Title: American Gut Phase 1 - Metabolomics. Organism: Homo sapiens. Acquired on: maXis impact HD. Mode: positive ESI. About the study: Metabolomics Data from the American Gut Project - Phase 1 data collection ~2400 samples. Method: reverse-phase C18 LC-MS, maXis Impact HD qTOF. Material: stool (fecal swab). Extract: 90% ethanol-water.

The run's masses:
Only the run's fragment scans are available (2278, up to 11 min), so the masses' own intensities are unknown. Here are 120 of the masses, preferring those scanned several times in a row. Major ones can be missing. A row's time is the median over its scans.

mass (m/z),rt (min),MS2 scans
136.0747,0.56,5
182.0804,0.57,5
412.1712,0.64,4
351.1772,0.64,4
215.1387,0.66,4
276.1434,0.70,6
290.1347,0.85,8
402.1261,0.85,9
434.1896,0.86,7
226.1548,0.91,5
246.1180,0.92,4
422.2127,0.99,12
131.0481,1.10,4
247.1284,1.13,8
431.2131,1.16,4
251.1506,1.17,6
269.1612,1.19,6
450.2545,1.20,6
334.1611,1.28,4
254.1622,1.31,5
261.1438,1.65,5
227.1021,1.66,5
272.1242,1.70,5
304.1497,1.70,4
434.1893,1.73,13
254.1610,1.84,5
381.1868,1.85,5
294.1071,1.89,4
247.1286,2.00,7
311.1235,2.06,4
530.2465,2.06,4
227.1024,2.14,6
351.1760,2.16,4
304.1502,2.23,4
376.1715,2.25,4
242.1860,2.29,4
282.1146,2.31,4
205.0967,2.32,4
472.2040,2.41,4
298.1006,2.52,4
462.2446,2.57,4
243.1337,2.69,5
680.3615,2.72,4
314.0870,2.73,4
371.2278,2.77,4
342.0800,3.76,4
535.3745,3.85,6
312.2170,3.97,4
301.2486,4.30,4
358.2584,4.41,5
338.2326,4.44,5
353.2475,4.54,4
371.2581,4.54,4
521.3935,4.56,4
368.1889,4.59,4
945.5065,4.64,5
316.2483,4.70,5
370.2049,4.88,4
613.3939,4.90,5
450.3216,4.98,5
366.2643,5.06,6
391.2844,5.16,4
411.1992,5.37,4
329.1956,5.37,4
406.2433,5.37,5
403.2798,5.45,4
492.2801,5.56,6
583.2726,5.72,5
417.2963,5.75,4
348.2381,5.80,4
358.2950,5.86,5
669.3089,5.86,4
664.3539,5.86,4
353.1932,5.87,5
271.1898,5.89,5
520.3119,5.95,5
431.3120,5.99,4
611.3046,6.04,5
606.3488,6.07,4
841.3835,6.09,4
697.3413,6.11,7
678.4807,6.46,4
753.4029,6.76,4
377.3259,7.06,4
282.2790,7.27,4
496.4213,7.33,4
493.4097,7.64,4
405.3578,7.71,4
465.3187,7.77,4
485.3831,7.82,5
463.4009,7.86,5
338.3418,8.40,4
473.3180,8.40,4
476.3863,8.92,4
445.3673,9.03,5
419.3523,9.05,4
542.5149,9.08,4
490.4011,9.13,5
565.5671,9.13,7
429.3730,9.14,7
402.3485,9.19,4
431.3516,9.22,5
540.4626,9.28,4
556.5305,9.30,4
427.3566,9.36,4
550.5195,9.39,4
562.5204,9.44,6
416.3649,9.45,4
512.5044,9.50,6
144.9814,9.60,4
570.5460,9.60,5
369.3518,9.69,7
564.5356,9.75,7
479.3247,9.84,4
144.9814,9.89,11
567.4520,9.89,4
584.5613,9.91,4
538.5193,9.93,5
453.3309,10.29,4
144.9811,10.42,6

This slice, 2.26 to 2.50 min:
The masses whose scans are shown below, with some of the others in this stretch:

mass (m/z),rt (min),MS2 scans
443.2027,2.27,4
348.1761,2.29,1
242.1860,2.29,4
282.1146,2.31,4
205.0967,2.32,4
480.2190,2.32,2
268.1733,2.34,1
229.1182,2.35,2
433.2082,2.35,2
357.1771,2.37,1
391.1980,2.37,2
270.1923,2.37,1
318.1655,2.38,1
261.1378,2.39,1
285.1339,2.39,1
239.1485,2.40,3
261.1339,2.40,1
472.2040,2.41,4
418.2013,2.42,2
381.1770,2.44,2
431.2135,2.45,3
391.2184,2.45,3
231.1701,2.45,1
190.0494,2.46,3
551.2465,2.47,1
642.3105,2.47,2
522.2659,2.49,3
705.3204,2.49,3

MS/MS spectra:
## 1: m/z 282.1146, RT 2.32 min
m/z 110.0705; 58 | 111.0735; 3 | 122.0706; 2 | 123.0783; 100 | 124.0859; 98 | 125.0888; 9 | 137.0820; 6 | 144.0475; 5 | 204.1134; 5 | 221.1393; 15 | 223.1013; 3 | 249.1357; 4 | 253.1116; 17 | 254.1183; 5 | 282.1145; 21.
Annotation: By mass alone: 124.0859 C6H10N3+, 110.0705 C5H8N3+. Often a marker: 110.0705 (histidine immonium); isomers are possible.

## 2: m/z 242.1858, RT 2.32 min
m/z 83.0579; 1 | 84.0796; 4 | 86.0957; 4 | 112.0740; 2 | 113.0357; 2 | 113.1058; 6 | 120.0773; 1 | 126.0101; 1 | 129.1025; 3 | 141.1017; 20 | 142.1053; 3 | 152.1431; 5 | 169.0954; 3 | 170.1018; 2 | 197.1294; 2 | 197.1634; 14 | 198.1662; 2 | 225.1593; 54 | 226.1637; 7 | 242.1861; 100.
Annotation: Likely formula C12H23N3O2 ([M+H]+, ion C12H24N3O2+).
Candidates for C12H23N3O2 [M+H]+, with the chance of each: 0.37 3-(4-aminobutyl)-6-(2-methylpropyl)piperazine-2,5-dione, CC(C)CC1NC(=O)C(CCCCN)NC1=O; 0.10 3-(4-aminobutyl)-6-[(2S)-butan-2-yl]piperazine-2,5-dione, CCC(C)C1NC(=O)C(CCCCN)NC1=O (in silico); 0.53 something else
Peak formulas, by exact mass: m/z 84.0796 C5H10N+ loss of C7H14N2O2; m/z 86.0957 C5H12N+ loss of C7H12N2O2; m/z 113.1058 C6H13N2+ loss of C6H11NO2; m/z 129.1025 C6H13N2O+ loss of C6H11NO; m/z 141.1017 C7H13N2O+ loss of C5H11NO; m/z 152.1431 C10H18N+ loss of C2H6N2O2; m/z 169.0954 C8H13N2O2+ loss of C4H11N; m/z 197.1634 C11H21N2O+ loss of CH3NO; m/z 225.1593 C12H21N2O2+ loss of NH3; m/z 242.1861 C12H24N3O2+ precursor

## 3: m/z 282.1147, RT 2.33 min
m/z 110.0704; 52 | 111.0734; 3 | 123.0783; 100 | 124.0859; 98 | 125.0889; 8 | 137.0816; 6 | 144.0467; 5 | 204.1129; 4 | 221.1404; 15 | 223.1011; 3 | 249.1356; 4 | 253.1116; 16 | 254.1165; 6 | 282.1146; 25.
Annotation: By mass alone: 124.0859 C6H10N3+, 110.0704 C5H8N3+. Often a marker: 110.0704 (histidine immonium); isomers are possible.

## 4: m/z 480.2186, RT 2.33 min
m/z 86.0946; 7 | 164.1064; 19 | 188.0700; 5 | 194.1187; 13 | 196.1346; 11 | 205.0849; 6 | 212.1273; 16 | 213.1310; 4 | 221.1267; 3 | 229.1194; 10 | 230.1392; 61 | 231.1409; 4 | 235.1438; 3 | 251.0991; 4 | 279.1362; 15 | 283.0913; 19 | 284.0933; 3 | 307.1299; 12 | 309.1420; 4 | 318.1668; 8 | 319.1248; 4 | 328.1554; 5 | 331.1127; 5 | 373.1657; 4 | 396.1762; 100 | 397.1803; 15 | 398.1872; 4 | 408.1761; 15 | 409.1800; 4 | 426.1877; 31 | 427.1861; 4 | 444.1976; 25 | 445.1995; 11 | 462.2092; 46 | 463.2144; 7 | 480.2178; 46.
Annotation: Likely formula C19H33N3O11 ([M+H]+, ion C19H34N3O11+).
Candidates for C19H33N3O11 [M+H]+, with the chance of each: 0.12 CC(C)CC(NCC(=O)C(O)C(O)C(O)CO)C(=O)NC(CC(=O)O)C(=O)NC(C)C(=O)O (in silico); 0.88 something else
Peak formulas, by exact mass: m/z 164.1064 C10H14NO+; m/z 188.0700 C11H10NO2+; m/z 205.0849 C12H13O3+; m/z 212.1273 C11H18NO3+; m/z 229.1194 C13H15N3O+•; m/z 230.1392 C14H18N2O+•; m/z 318.1668 C18H24NO4+; m/z 331.1127 C13H19N2O8+ loss of C6H15NO3; m/z 396.1762 C18H26N3O7+; m/z 408.1761 C19H26N3O7+; m/z 444.1976 C19H30N3O9+ loss of 2 H2O; m/z 480.2178 C19H34N3O11+ precursor

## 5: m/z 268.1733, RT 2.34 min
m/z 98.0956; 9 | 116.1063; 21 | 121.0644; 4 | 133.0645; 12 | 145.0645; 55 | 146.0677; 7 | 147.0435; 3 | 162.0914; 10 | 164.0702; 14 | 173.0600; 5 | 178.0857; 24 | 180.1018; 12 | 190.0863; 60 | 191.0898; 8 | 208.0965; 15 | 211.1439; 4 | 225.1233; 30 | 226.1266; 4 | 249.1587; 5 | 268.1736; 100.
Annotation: By mass alone: 121.0644 C8H9O+, 98.0956 C6H12N+.

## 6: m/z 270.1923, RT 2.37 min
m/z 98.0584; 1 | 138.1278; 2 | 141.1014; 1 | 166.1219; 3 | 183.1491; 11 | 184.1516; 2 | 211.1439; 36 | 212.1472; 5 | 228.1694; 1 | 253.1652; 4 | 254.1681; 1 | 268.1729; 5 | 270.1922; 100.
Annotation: Tentatively cyclo(L-Leu-Arg), CC(C)CC1NC(=O)C(CCCNC(=N)N)NC1=O or a related isomer (C12H23N5O2, [M+H]+).
Candidates for C12H23N5O2 [M+H]+, with the chance of each: 0.20 cyclo(L-Leu-Arg), CC(C)CC1NC(=O)C(CCCNC(=N)N)NC1=O; 0.08 CCC(C)C1NC(=O)C(CCCNC(=N)N)NC1=O (in silico); 0.72 something else
Peak formulas, by exact mass: m/z 138.1278 C9H16N+ loss of C3H8N4O2; m/z 141.1014 C7H13N2O+ loss of C5H11N3O; m/z 166.1219 C10H16NO+ loss of C2H8N4O; m/z 183.1491 C10H19N2O+ loss of C2H5N3O; m/z 211.1439 C11H19N2O2+ loss of CH5N3; m/z 253.1652 C12H21N4O2+ loss of NH3; m/z 270.1922 C12H24N5O2+ precursor

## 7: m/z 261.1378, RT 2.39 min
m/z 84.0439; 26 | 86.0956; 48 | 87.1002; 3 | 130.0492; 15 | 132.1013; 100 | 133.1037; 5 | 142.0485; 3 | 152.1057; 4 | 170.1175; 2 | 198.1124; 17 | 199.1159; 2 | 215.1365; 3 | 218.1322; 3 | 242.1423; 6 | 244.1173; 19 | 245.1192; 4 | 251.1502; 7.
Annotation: By mass alone: 132.1013 C6H14NO2+, 86.0956 C5H12N+, 84.0439 C4H6NO+. Often a marker: 86.0956 (leucine or isoleucine immonium), 84.0439 (glutamate or glutamine fragment); isomers are possible.

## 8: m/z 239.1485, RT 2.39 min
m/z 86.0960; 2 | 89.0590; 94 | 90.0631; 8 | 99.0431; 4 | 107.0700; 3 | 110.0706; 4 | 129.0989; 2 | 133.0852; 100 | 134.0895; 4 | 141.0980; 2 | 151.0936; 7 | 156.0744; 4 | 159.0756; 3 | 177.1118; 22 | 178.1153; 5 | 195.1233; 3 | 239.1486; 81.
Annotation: Likely pentaethylene glycol, OCCOCCOCCOCCOCCO or a close isomer (C10H22O6, [M+H]+).
Candidates for C10H22O6 [M+H]+, with the chance of each: 0.44 pentaethylene glycol, OCCOCCOCCOCCOCCO; 0.56 something else
Peak formulas, by exact mass: m/z 89.0590 C4H9O2+ loss of C6H14O4; m/z 99.0431 C5H7O2+; m/z 133.0852 C6H13O3+ loss of C4H10O3; m/z 177.1118 C8H17O4+ loss of C2H6O2; m/z 239.1486 C10H23O6+ precursor

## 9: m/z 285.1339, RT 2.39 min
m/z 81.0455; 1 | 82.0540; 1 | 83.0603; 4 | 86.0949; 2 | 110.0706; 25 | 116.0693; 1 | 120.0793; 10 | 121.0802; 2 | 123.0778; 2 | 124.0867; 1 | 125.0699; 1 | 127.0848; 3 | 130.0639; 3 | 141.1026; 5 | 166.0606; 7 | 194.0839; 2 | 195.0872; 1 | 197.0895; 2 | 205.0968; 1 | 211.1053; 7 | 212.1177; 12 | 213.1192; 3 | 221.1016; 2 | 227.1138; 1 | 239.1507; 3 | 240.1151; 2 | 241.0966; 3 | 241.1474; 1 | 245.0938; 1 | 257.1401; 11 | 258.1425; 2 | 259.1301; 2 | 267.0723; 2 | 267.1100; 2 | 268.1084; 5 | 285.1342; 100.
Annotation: Tentatively CYCLO(-HIS-PHE), O=C1NC(Cc2cnc[nH]2)C(=O)NC1Cc1ccccc1 or a related isomer (C15H16N4O2, [M+H]+).
Peak formulas, by exact mass: m/z 83.0603 C4H7N2+; m/z 110.0706 C5H8N3+ loss of C10H9NO2; m/z 116.0693 C5H10NO2+ loss of C10H7N3; m/z 120.0793 C8H10N+ loss of C7H7N3O2; m/z 124.0867 C6H10N3+ loss of C9H7NO2; m/z 125.0699 C6H9N2O+ loss of C9H8N2O; m/z 130.0639 C9H8N+ loss of C6H9N3O2; m/z 166.0606 C7H8N3O2+ loss of C8H9N; m/z 195.0872 C8H11N4O2+ loss of C7H6; m/z 205.0968 C11H13N2O2+ loss of C4H4N2; m/z 212.1177 C13H14N3+ loss of C2H3NO2; m/z 221.1016 C10H13N4O2+ loss of C5H4; m/z 241.0966 C14H13N2O2+ loss of CH4N2; m/z 285.1342 C15H17N4O2+ precursor

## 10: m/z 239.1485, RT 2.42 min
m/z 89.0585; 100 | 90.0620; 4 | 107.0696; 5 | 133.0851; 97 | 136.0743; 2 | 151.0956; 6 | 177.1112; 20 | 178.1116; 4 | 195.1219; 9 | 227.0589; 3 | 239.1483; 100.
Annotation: Likely pentaethylene glycol, OCCOCCOCCOCCOCCO or a close isomer (C10H22O6, [M+H]+).
Candidates for C10H22O6 [M+H]+, with the chance of each: 0.44 pentaethylene glycol, OCCOCCOCCOCCOCCO; 0.56 something else
Peak formulas, by exact mass: m/z 89.0585 C4H9O2+ loss of C6H14O4; m/z 107.0696 C4H11O3+ loss of C6H12O3; m/z 133.0851 C6H13O3+ loss of C4H10O3; m/z 151.0956 C6H15O4+ loss of C4H8O2; m/z 177.1112 C8H17O4+ loss of C2H6O2; m/z 195.1219 C8H19O5+ loss of C2H4O; m/z 239.1483 C10H23O6+ precursor

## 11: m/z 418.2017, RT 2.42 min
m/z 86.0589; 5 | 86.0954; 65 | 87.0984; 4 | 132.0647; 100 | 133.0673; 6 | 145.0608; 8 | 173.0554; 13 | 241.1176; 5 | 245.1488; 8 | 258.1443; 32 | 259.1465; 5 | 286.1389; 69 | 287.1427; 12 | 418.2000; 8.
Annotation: By mass alone: 132.0647 C5H10NO3+, 86.0954 C5H12N+. Often a marker: 86.0954 (leucine or isoleucine immonium); isomers are possible.

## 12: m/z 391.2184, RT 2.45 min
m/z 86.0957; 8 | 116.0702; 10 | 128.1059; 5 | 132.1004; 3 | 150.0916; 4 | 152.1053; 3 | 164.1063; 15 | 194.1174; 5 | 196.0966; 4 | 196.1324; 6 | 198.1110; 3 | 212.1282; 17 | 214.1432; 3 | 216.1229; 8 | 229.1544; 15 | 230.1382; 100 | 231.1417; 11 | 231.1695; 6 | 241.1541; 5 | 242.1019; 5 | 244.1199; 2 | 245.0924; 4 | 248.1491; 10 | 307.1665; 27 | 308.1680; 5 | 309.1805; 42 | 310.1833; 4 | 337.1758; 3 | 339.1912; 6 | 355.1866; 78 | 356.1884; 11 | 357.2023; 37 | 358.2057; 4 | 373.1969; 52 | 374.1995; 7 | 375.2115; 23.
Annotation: By mass alone: 164.1063 C10H14NO+, 116.0702 C5H10NO2+, 86.0957 C5H12N+.

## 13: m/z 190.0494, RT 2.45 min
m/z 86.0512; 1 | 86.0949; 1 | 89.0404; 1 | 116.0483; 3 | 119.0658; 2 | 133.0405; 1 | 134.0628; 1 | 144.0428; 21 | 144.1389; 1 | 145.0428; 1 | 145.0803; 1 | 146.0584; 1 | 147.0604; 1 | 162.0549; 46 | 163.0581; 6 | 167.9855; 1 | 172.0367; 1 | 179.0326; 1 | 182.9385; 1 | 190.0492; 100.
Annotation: Tentatively Kynurenic acid, O=C(O)c1cc(=O)c2ccccc2[nH]1 (C10H7NO3, [M+H]+). A better scan would help confirm this.
Candidates for C10H7NO3 [M+H]+, with the chance of each: 0.54 Kynurenic acid, O=C(O)c1cc(=O)c2ccccc2[nH]1; 0.10 8-hydroxy-2-quinolinecarboxylic acid, O=C(O)c1ccc2cccc(O)c2n1; 0.36 something else
Peak formulas, by exact mass: m/z 116.0483 C8H6N+ loss of C2H2O3; m/z 144.0428 C9H6NO+ loss of CH2O2; m/z 162.0549 C9H8NO2+ loss of CO; m/z 190.0492 C10H8NO3+ precursor

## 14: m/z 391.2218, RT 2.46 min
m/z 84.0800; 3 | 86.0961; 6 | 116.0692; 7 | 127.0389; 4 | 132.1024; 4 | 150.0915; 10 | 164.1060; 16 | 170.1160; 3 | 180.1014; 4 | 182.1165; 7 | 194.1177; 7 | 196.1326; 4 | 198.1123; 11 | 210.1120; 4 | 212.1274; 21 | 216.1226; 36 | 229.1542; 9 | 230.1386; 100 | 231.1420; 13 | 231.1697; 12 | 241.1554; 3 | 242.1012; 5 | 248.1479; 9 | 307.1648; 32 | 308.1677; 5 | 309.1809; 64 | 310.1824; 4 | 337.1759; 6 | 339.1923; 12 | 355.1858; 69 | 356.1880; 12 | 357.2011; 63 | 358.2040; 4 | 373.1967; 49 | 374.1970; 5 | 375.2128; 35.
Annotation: By mass alone: 116.0692 C5H10NO2+, 86.0961 C5H12N+.

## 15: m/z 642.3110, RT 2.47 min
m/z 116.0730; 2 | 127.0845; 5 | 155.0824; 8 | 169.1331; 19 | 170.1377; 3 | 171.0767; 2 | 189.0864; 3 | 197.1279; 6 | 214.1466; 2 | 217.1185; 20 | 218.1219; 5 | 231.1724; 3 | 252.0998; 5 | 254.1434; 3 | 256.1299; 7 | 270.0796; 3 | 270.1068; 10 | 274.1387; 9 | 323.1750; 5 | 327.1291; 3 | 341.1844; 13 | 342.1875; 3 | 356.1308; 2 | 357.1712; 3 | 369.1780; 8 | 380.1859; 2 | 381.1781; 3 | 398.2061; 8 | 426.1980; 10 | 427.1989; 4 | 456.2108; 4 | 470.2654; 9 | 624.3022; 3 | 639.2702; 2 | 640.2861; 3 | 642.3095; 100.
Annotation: Likely formula C27H43N7O11 ([M+H]+, ion C27H44N7O11+).
Peak formulas, by exact mass: m/z 169.1331 C9H17N2O+; m/z 197.1279 C10H17N2O2+; m/z 214.1466 C14H18N2+•; m/z 217.1185 C10H13N6+; m/z 231.1724 C16H23O+; m/z 252.0998 C16H14NO2+; m/z 254.1434 C7H20N5O5+; m/z 256.1299 C12H14N7+; m/z 270.0796 C8H16NO9+; m/z 270.1068 C11H16N3O5+; m/z 323.1750 C20H23N2O2+; m/z 327.1291 C13H19N4O6+; m/z 341.1844 C20H25N2O3+; m/z 357.1712 C10H25N6O8+; m/z 369.1780 C21H25N2O4+; m/z 380.1859 C12H26N7O7+; m/z 381.1781 C19H27NO7+•; m/z 398.2061 C22H28N3O4+; m/z 456.2108 C24H30N3O6+; m/z 642.3095 C27H44N7O11+ precursor

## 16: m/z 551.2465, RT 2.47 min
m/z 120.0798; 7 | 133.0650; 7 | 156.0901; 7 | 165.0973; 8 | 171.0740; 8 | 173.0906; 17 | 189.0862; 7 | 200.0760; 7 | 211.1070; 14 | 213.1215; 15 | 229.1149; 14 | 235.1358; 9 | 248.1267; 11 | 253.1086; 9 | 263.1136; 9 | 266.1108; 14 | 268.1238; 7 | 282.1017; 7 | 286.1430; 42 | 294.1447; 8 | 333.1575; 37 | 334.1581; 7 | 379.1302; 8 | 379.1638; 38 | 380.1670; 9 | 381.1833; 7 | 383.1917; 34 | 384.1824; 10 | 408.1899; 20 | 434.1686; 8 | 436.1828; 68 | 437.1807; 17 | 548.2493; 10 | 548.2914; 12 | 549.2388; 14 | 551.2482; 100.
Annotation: By mass alone: 173.0906 C7H13N2O3+, 120.0798 C8H10N+.

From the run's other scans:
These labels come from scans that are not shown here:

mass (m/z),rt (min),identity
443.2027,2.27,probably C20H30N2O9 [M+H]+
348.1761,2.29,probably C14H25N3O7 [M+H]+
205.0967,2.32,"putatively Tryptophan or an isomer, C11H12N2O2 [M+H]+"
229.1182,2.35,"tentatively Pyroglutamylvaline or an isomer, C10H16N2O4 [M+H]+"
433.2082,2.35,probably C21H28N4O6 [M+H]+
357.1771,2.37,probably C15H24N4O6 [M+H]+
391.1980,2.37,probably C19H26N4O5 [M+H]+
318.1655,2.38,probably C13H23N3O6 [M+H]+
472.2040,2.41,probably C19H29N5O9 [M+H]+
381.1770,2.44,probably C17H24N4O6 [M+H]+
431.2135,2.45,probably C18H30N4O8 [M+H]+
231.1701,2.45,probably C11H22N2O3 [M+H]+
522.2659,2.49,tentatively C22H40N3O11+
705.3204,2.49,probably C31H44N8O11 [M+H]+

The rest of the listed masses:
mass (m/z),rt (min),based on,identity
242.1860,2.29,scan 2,probably C12H23N3O2 [M+H]+
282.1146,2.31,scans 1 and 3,unlabelled
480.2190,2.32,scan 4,probably C19H33N3O11 [M+H]+
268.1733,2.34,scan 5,unlabelled
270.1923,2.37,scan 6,"tentatively cyclo(L-Leu-Arg) or an isomer, C12H23N5O2 [M+H]+"
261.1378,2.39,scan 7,unlabelled
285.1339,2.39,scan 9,"tentatively CYCLO(-HIS-PHE) or an isomer, C15H16N4O2 [M+H]+"
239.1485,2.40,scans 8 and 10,"likely pentaethylene glycol or an isomer, C10H22O6 [M+H]+, usually a lab contaminant"
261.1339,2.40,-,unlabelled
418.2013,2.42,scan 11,unlabelled
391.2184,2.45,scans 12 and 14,unlabelled
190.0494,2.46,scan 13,"tentatively Kynurenic acid, C10H7NO3 [M+H]+"
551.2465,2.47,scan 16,unlabelled
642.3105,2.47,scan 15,probably C27H43N7O11 [M+H]+